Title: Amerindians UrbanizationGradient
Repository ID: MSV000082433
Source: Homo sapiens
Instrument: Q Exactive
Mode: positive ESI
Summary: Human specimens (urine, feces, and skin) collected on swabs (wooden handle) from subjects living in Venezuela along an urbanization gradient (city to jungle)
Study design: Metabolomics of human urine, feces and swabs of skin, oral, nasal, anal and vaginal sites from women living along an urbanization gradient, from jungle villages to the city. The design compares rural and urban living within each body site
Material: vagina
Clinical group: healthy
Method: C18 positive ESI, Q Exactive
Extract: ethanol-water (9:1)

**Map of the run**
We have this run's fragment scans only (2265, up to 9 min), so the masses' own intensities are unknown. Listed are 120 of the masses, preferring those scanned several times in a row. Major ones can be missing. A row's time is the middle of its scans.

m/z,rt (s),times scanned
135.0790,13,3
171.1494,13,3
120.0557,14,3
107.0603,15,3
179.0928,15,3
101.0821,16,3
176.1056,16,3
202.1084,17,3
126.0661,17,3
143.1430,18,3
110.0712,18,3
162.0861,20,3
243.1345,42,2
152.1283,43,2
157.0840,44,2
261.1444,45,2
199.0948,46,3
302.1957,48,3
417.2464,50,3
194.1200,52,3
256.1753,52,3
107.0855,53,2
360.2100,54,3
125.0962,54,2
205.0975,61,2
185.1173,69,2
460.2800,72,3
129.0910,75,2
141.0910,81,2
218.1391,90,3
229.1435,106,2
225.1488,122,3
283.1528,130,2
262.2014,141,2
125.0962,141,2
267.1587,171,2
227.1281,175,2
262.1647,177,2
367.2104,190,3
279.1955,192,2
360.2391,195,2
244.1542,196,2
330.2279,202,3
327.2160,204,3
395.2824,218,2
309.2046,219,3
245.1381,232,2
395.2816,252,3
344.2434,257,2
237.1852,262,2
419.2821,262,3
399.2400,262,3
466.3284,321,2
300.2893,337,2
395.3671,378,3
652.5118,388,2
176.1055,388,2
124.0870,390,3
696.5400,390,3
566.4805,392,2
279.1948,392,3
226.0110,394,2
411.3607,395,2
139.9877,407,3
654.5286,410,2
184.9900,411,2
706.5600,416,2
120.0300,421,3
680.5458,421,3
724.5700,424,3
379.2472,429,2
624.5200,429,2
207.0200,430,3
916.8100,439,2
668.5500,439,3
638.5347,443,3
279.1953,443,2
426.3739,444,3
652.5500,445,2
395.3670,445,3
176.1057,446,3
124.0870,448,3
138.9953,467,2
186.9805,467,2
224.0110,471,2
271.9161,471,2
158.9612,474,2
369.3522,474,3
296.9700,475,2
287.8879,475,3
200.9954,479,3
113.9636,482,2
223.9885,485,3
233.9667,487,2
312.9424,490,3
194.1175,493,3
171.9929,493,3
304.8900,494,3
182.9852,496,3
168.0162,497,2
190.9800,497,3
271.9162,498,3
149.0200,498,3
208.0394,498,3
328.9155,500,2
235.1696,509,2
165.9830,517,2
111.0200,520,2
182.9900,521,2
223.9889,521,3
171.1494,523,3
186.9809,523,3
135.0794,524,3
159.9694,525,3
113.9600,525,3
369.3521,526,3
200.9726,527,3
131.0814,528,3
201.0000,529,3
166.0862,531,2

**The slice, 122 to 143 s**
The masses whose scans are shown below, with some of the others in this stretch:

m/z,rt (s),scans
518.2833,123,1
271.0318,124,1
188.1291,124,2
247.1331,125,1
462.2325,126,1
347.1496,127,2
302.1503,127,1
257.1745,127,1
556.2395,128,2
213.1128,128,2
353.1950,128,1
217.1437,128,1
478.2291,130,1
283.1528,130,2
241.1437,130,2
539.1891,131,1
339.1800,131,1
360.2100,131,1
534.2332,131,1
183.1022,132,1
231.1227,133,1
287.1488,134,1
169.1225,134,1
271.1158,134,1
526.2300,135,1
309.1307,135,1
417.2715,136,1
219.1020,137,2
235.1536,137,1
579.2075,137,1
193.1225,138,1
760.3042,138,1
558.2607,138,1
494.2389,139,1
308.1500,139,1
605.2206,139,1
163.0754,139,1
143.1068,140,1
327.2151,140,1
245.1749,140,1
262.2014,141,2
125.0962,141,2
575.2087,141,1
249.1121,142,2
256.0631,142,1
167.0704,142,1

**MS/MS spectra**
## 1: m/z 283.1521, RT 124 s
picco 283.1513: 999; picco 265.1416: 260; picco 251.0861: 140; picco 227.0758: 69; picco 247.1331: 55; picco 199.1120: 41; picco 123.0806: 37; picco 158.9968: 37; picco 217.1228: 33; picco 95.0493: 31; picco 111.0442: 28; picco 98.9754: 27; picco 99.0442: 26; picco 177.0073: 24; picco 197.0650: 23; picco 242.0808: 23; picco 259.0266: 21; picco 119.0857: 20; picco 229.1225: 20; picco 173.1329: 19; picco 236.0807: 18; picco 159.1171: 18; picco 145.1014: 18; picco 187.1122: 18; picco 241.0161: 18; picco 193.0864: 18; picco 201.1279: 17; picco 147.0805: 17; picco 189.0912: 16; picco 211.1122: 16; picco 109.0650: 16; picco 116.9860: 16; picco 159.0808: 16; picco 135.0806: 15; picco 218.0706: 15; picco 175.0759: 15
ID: Tentative composition C13H24NaO5+. A better scan would help confirm this.

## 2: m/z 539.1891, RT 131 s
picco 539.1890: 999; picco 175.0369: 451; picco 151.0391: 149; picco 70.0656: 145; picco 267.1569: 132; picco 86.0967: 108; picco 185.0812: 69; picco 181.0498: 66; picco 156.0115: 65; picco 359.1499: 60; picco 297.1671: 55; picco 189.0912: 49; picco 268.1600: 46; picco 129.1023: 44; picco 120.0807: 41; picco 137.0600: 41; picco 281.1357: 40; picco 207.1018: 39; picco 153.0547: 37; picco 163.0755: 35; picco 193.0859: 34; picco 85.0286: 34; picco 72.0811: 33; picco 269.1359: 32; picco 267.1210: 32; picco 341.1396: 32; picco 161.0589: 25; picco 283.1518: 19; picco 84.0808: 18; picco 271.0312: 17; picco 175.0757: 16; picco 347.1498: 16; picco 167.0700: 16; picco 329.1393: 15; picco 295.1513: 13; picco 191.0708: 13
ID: Fragments with one fitting formula: 120.0807 C8H10N+, 86.0967 C5H12N+, 85.0286 C4H5O2+, 72.0811 C4H10N+, 70.0656 C4H8N+.

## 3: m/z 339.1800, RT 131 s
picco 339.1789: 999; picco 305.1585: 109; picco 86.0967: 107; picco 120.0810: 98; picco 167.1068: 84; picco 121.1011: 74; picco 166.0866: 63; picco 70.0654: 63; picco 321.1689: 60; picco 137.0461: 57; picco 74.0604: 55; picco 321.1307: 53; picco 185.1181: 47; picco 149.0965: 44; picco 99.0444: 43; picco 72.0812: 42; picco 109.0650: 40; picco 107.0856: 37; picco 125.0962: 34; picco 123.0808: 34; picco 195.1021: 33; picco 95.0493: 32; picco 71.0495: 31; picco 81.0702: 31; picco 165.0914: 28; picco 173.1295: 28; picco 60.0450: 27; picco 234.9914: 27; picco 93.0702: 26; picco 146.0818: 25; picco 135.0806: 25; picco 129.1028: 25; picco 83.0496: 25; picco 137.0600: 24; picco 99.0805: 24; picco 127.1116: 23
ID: Precursor loses H2O to 321.1689. Fragments with one fitting formula: 149.0965 C10H13O+, 146.0818 C6H12NO3+, 135.0806 C9H11O+, 129.1028 C6H13N2O+, 120.0810 C8H10N+, 109.0650 C7H9O+, 107.0856 C8H11+, 99.0805 C6H11O+, 99.0444 C5H7O2+, 95.0493 C6H7O+, 93.0702 C7H9+, 86.0967 C5H12N+, 83.0496 C5H7O+, 81.0702 C6H9+, 74.0604 C3H8NO+, 72.0812 C4H10N+, 71.0495 C4H7O+, 70.0654 C4H8N+, 60.0450 C2H6NO+.

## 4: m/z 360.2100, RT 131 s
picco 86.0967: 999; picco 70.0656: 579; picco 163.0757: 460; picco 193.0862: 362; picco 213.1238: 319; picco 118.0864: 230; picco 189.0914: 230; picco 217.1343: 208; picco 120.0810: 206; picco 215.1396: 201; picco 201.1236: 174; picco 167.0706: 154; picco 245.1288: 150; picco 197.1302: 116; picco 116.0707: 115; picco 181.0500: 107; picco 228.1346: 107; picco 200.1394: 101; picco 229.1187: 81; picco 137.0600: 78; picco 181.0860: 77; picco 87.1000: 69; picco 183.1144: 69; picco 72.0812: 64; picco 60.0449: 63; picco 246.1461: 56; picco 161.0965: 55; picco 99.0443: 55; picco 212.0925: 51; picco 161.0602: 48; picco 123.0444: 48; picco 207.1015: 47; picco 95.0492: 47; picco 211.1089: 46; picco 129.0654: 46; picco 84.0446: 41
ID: Fragments with one fitting formula: 120.0810 C8H10N+, 118.0864 C5H12NO2+, 116.0707 C5H10NO2+, 99.0443 C5H7O2+, 86.0967 C5H12N+, 72.0812 C4H10N+, 70.0656 C4H8N+, 60.0449 C2H6NO+.

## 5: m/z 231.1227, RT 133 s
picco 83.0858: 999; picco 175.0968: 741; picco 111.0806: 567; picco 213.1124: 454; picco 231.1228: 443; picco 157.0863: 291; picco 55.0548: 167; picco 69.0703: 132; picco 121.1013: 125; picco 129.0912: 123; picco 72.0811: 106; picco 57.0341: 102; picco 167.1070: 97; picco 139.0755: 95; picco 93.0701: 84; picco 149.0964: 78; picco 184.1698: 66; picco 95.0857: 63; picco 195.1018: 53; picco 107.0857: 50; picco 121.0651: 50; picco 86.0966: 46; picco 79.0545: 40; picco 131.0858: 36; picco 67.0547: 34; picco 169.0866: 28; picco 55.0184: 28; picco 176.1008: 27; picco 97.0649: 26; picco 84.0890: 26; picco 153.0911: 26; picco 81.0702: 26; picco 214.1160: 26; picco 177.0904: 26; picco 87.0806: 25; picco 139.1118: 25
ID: C11H19O5+; most likely C11H18O5 as [M+H]+. No structure assigned.
Assigned peaks: m/z 55.0548 C4H7+ (C7H12O5 lost); m/z 57.0341 C3H5O+ (C8H14O4 lost); m/z 69.0703 C5H9+ (C6H10O5 lost); m/z 79.0545 C6H7+ (C5H12O5 lost); m/z 83.0858 C6H11+ (C5H8O5 lost); m/z 93.0701 C7H9+ (C4H10O5 lost); m/z 95.0857 C7H11+ (C4H8O5 lost); m/z 107.0857 C8H11+ (C3H8O5 lost); m/z 111.0806 C7H11O+ (C4H8O4 lost); m/z 121.0651 C8H9O+; m/z 129.0912 C7H13O2+ (C4H6O3 lost); m/z 139.0755 C8H11O2+ (C3H8O3 lost); m/z 149.0964 C10H13O+; m/z 157.0863 C8H13O3+ (C3H6O2 lost); m/z 167.1070 C10H15O2+ (CH2O2 + H2O lost); m/z 175.0968 C8H15O4+ (C3H4O lost); m/z 195.1018 C11H15O3+ (2 H2O lost); m/z 213.1124 C11H17O4+ (H2O lost); m/z 231.1228 precursor
Structure candidates for C11H18O5 [M+H]+, most likely first: 8-(oxiran-2-ylmethoxy)-8-oxooctanoic acid, O=C(O)CCCCCCC(=O)OCC1CO1, p=0.28; not listed, p=0.72

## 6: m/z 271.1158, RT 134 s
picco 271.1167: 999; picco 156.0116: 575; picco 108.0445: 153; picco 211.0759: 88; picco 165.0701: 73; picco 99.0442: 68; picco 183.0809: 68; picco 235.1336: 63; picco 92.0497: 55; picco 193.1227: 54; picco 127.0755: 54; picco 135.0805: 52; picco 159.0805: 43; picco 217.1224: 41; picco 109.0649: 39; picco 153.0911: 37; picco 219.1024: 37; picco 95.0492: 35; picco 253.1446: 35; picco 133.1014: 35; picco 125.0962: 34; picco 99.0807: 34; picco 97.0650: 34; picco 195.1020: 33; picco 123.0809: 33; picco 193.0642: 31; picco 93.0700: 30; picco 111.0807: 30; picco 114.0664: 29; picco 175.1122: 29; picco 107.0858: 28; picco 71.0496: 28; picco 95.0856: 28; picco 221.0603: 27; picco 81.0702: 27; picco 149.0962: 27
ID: The ion is C11H20NaO6+. Another ion of the same compound would help confirm this.

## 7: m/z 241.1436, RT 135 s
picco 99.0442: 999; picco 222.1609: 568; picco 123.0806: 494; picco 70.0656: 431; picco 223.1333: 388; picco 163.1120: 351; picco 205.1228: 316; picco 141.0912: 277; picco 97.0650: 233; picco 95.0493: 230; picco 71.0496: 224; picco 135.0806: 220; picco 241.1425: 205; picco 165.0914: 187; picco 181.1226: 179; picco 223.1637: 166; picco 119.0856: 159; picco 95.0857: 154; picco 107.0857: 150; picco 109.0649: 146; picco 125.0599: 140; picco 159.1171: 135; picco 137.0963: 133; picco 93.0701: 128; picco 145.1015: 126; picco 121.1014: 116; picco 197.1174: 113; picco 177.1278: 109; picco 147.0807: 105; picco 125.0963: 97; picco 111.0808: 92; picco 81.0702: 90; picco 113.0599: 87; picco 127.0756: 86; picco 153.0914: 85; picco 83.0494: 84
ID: Precursor loses H2O to 223.1333, 2 H2O to 205.1228, C2H4O2 to 181.1226, C6H10O4 to 95.0857. Fragments with one fitting formula: 163.1120 C11H15O+, 141.0912 C8H13O2+, 137.0963 C9H13O+, 135.0806 C9H11O+, 127.0756 C7H11O2+, 125.0599 C7H9O2+, 119.0856 C9H11+, 113.0599 C6H9O2+, 111.0808 C7H11O+, 109.0649 C7H9O+, 107.0857 C8H11+, 99.0442 C5H7O2+, 97.0650 C6H9O+, 95.0857 C7H11+, 95.0493 C6H7O+, 93.0701 C7H9+, 83.0494 C5H7O+, 81.0702 C6H9+, 71.0496 C4H7O+, 70.0656 C4H8N+.

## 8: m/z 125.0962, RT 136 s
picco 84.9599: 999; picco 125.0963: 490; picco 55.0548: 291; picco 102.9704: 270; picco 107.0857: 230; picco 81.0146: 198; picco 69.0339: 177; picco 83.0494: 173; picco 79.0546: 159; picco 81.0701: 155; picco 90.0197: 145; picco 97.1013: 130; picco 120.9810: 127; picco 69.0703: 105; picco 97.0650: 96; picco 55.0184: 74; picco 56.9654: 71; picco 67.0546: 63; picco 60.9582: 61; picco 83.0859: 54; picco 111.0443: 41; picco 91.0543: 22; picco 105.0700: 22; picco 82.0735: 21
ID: Tentative composition C8H13O+. May be an in-source fragment.

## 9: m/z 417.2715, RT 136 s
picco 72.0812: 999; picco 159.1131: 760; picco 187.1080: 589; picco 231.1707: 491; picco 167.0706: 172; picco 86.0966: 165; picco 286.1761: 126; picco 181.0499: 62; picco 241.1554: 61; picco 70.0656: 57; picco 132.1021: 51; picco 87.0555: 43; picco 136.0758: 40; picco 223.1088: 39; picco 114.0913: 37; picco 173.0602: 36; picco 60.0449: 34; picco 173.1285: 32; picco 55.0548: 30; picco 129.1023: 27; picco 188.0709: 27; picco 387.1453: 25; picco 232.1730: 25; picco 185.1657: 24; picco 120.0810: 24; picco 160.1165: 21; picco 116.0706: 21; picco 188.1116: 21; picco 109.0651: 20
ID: C19H37N4O6+; most likely C19H36N4O6 as [M+H]+. No structure assigned.
Assigned peaks: m/z 70.0656 C4H8N+; m/z 72.0812 C4H10N+; m/z 86.0966 C5H12N+; m/z 87.0555 C3H7N2O+; m/z 132.1021 C6H14NO2+; m/z 136.0758 C8H10NO+; m/z 159.1131 C7H15N2O2+; m/z 167.0706 C9H11O3+; m/z 181.0499 C9H9O4+; m/z 187.1080 C8H15N2O3+; m/z 231.1707 C11H23N2O3+ (C8H14N2O3 lost); m/z 241.1554 C12H21N2O3+ (C7H16N2O3 lost); m/z 286.1761 C13H24N3O4+ (C6H13NO2 lost)

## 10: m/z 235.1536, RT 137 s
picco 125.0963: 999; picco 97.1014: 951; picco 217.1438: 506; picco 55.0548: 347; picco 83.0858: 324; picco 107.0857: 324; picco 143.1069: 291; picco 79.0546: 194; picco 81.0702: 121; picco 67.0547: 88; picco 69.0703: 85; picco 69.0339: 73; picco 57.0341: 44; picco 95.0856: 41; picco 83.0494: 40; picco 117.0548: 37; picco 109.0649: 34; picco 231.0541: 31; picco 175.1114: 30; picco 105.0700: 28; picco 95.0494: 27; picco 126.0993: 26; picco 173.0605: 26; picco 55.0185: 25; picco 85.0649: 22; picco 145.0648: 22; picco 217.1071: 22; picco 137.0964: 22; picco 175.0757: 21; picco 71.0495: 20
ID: Tentatively the lipid MG 8:0;O (C11H22O5, [M+H]+).
Assigned peaks: m/z 55.0548 C4H7+ (C7H16O5 lost); m/z 57.0341 C3H5O+ (C8H18O4 lost); m/z 67.0547 C5H7+; m/z 69.0339 C4H5O+; m/z 69.0703 C5H9+ (C6H14O5 lost); m/z 79.0546 C6H7+; m/z 81.0702 C6H9+; m/z 83.0858 C6H11+ (C5H12O5 lost); m/z 95.0856 C7H11+; m/z 97.1014 C7H13+ (C4H10O5 lost); m/z 107.0857 C8H11+; m/z 143.1069 C8H15O2+ (C3H8O3 lost); m/z 217.1438 C11H21O4+ (H2O lost)

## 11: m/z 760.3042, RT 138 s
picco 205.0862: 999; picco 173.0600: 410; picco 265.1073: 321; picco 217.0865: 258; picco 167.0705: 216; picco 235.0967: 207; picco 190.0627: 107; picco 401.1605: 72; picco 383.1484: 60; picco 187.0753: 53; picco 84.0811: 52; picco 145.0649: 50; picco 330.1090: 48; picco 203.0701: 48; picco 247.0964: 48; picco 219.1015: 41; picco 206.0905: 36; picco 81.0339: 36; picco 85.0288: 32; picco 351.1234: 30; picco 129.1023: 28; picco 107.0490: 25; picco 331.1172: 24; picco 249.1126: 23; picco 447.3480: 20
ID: The ion is C34H50NO18+. Class: Lignan glycosides.
Assigned peaks: m/z 145.0649 C10H9O+; m/z 167.0705 C9H11O3+; m/z 173.0600 C11H9O2+; m/z 187.0753 C12H11O2+; m/z 190.0627 C11H10O3+•; m/z 203.0701 C12H11O3+; m/z 205.0862 C12H13O3+; m/z 217.0865 C13H13O3+; m/z 219.1015 C13H15O3+; m/z 235.0967 C13H15O4+; m/z 247.0964 C14H15O4+; m/z 265.1073 C14H17O5+; m/z 383.1484 C22H23O6+; m/z 401.1605 C22H25O7+

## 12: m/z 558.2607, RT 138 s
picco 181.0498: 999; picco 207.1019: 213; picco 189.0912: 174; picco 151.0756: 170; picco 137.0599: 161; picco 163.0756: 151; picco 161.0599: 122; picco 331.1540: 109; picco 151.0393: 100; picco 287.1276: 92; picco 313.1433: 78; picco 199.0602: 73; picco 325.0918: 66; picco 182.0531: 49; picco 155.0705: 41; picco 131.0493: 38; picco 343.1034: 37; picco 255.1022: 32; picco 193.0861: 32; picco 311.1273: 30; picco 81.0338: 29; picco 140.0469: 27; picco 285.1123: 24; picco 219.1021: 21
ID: Formula candidates: C32H36N3O6+, score 0.09.

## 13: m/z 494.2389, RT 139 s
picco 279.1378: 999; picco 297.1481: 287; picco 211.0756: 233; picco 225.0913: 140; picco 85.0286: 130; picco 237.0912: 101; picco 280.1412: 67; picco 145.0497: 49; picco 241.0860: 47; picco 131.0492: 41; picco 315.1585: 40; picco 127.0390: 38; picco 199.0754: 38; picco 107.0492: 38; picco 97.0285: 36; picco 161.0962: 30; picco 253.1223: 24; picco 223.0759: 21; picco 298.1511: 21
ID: C25H36NO9+; most likely C25H32O9 as [M+NH4]+. No structure assigned. Some main peaks are unassigned, so the spectrum may be mixed.

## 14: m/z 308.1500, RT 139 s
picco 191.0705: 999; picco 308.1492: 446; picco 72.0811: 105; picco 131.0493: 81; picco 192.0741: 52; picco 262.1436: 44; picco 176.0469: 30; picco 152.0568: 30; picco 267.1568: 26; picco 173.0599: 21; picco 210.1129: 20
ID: Tentative composition C16H22NO5+.
Assigned peaks: m/z 72.0811 C4H10N+; m/z 131.0493 C9H7O+ (C7H15NO4 lost); m/z 191.0705 C11H11O3+ (C5H11NO2 lost); m/z 262.1436 C15H20NO3+ (CH2O2 lost); m/z 308.1492 precursor

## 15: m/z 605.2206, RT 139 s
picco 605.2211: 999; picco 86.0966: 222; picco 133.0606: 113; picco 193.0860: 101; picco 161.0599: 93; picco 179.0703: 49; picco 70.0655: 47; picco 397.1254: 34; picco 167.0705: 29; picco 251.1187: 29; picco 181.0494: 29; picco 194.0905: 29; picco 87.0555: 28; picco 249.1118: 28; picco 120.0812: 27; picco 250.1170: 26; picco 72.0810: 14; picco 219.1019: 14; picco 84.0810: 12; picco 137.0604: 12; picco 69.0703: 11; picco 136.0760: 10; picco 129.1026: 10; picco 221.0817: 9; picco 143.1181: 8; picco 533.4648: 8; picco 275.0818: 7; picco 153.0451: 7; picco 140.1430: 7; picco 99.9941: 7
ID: Fragments with one fitting formula: 137.0604 C8H9O2+, 120.0812 C8H10N+, 87.0555 C3H7N2O+, 86.0966 C5H12N+, 84.0810 C5H10N+, 72.0810 C4H10N+, 70.0655 C4H8N+, 69.0703 C5H9+. Formula candidates: C25H37N2O15+, score 0.17.

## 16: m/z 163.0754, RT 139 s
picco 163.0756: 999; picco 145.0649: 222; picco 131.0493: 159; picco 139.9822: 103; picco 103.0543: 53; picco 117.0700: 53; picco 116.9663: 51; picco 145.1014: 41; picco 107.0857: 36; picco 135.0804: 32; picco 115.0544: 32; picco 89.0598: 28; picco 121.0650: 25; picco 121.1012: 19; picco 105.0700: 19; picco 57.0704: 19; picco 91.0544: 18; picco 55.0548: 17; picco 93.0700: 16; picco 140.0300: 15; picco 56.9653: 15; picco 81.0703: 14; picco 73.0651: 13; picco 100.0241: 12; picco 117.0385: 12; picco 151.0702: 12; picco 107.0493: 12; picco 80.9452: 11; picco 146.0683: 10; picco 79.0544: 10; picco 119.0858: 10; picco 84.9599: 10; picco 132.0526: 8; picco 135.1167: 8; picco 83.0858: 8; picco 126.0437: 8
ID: C10H11O2+; most likely C10H10O2 as [M+H]+. No structure assigned.
Assigned peaks: m/z 55.0548 C4H7+ (C6H4O2 lost); m/z 79.0544 C6H7+ (C4H4O2 lost); m/z 81.0703 C6H9+ (C4H2O2 lost); m/z 91.0544 C7H7+ (C3H4O2 lost); m/z 93.0700 C7H9+ (C3H2O2 lost); m/z 103.0543 C8H7+ (C2H4O2 lost); m/z 105.0700 C8H9+ (C2H2O2 lost); m/z 107.0493 C7H7O+ (C3H4O lost); m/z 107.0857 C8H11+ (C2O2 lost); m/z 115.0544 C9H7+ (CH4O2 lost); m/z 117.0700 C9H9+ (CH2O2 lost); m/z 119.0858 C9H11+ (CO2 lost); m/z 121.0650 C8H9O+ (C2H2O lost); m/z 131.0493 C9H7O+ (CH4O lost); m/z 135.0804 C9H11O+ (CO lost); m/z 145.0649 C10H9O+ (H2O lost); m/z 163.0756 precursor

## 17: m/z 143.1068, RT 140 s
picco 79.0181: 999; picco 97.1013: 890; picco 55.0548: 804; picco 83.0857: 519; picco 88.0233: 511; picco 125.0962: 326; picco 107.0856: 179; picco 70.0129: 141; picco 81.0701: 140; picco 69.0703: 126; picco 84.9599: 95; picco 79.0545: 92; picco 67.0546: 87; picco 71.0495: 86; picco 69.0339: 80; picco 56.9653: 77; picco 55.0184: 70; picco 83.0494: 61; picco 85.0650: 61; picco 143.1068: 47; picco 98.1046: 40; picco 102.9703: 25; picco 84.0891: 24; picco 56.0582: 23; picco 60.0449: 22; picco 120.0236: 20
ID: The ion is C8H15O2+. May be an in-source fragment.
Assigned peaks: m/z 55.0184 C3H3O+ (C5H12O lost); m/z 55.0548 C4H7+ (C4H8O2 lost); m/z 67.0546 C5H7+ (C3H8O2 lost); m/z 69.0339 C4H5O+ (C4H10O lost); m/z 69.0703 C5H9+ (C3H6O2 lost); m/z 71.0495 C4H7O+ (C4H8O lost); m/z 79.0545 C6H7+; m/z 81.0701 C6H9+ (C2H6O2 lost); m/z 83.0494 C5H7O+ (C3H8O lost); m/z 83.0857 C6H11+ (C2H4O2 lost); m/z 85.0650 C5H9O+ (C3H6O lost); m/z 97.1013 C7H13+ (CH2O2 lost); m/z 107.0856 C8H11+ (2 H2O lost); m/z 143.1068 precursor

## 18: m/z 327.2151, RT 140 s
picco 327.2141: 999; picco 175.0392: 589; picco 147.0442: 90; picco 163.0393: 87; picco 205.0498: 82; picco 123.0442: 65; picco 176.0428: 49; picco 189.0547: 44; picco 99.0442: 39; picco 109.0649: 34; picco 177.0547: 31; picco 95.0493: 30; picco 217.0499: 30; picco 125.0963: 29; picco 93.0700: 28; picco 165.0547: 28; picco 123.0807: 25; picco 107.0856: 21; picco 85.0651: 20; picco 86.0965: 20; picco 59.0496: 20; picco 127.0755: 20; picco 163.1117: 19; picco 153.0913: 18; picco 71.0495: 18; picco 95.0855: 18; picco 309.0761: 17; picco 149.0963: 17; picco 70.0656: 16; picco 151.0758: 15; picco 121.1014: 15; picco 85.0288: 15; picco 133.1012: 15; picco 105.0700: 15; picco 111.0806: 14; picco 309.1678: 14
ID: Fragments with one fitting formula: 123.0442 C7H7O2+, 99.0442 C5H7O2+, 95.0493 C6H7O+.

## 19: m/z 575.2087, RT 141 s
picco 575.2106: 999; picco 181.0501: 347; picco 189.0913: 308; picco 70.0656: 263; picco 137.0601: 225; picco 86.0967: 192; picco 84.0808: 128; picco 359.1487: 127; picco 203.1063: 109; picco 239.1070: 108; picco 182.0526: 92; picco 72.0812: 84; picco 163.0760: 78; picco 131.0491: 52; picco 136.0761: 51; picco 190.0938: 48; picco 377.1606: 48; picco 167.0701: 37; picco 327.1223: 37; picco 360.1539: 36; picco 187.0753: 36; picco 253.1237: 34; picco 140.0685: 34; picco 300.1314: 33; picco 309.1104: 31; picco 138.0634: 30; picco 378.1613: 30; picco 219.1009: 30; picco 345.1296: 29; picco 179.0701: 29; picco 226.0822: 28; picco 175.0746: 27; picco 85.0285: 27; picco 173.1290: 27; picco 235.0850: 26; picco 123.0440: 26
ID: Fragments with one fitting formula: 136.0761 C8H10NO+, 86.0967 C5H12N+, 85.0285 C4H5O2+, 84.0808 C5H10N+, 72.0812 C4H10N+, 70.0656 C4H8N+.

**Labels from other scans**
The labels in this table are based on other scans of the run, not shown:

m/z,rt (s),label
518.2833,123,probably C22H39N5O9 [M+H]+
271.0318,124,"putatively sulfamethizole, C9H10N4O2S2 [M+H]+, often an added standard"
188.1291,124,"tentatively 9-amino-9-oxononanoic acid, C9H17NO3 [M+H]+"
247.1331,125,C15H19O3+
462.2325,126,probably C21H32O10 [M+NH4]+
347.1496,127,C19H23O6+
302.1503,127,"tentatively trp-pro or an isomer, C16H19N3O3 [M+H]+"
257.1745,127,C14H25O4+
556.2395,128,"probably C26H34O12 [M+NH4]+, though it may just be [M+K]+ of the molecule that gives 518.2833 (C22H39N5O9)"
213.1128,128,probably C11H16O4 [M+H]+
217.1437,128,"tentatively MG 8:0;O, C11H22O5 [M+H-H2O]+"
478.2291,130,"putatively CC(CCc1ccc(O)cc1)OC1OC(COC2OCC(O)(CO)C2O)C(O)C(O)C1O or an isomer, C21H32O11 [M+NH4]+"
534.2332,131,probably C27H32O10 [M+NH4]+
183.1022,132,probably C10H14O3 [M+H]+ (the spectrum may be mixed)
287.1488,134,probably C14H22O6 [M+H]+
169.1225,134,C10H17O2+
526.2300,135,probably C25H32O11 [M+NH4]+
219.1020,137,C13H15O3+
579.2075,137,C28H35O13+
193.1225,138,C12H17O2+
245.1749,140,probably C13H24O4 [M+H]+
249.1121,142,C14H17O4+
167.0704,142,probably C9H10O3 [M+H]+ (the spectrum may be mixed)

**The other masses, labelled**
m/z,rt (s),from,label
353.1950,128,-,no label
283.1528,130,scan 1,tentatively C13H24NaO5+
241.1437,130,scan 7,no label
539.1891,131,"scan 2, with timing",probably [M+Na]+ of the molecule that gives 534.2332 (C27H32O10)
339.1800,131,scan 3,no label
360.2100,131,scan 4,no label
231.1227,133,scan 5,probably C11H18O5 [M+H]+
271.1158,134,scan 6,probably C11H20NaO6+
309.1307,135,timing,probably [M+Na]+ of the molecule that gives 287.1488 (C14H22O6)
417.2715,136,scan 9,probably C19H36N4O6 [M+H]+
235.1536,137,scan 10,"tentatively MG 8:0;O, C11H22O5 [M+H]+"
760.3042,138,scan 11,C34H50NO18+
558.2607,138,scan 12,no label
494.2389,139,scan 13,probably C25H32O9 [M+NH4]+ (the spectrum may be mixed)
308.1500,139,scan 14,tentatively C16H22NO5+
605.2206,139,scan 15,no label
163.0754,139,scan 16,probably C10H10O2 [M+H]+
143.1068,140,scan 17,C8H15O2+
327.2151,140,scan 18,no label
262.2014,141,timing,probably [M+NH4]+ of the molecule that gives 245.1749 (C13H24O4)
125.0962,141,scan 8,tentatively C8H13O+
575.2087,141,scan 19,no label
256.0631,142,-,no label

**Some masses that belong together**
- At 131 s, 2 masses probably come from one molecule, C27H32O10: 534.2332 [M+NH4]+ and 539.1891 [M+Na]+.
- At 134 s, 2 masses probably come from one molecule, C14H22O6: 287.1488 [M+H]+ and 309.1307 [M+Na]+.
- At 140 s, 2 masses probably come from one molecule, C13H24O4: 245.1749 [M+H]+ and 262.2014 [M+NH4]+.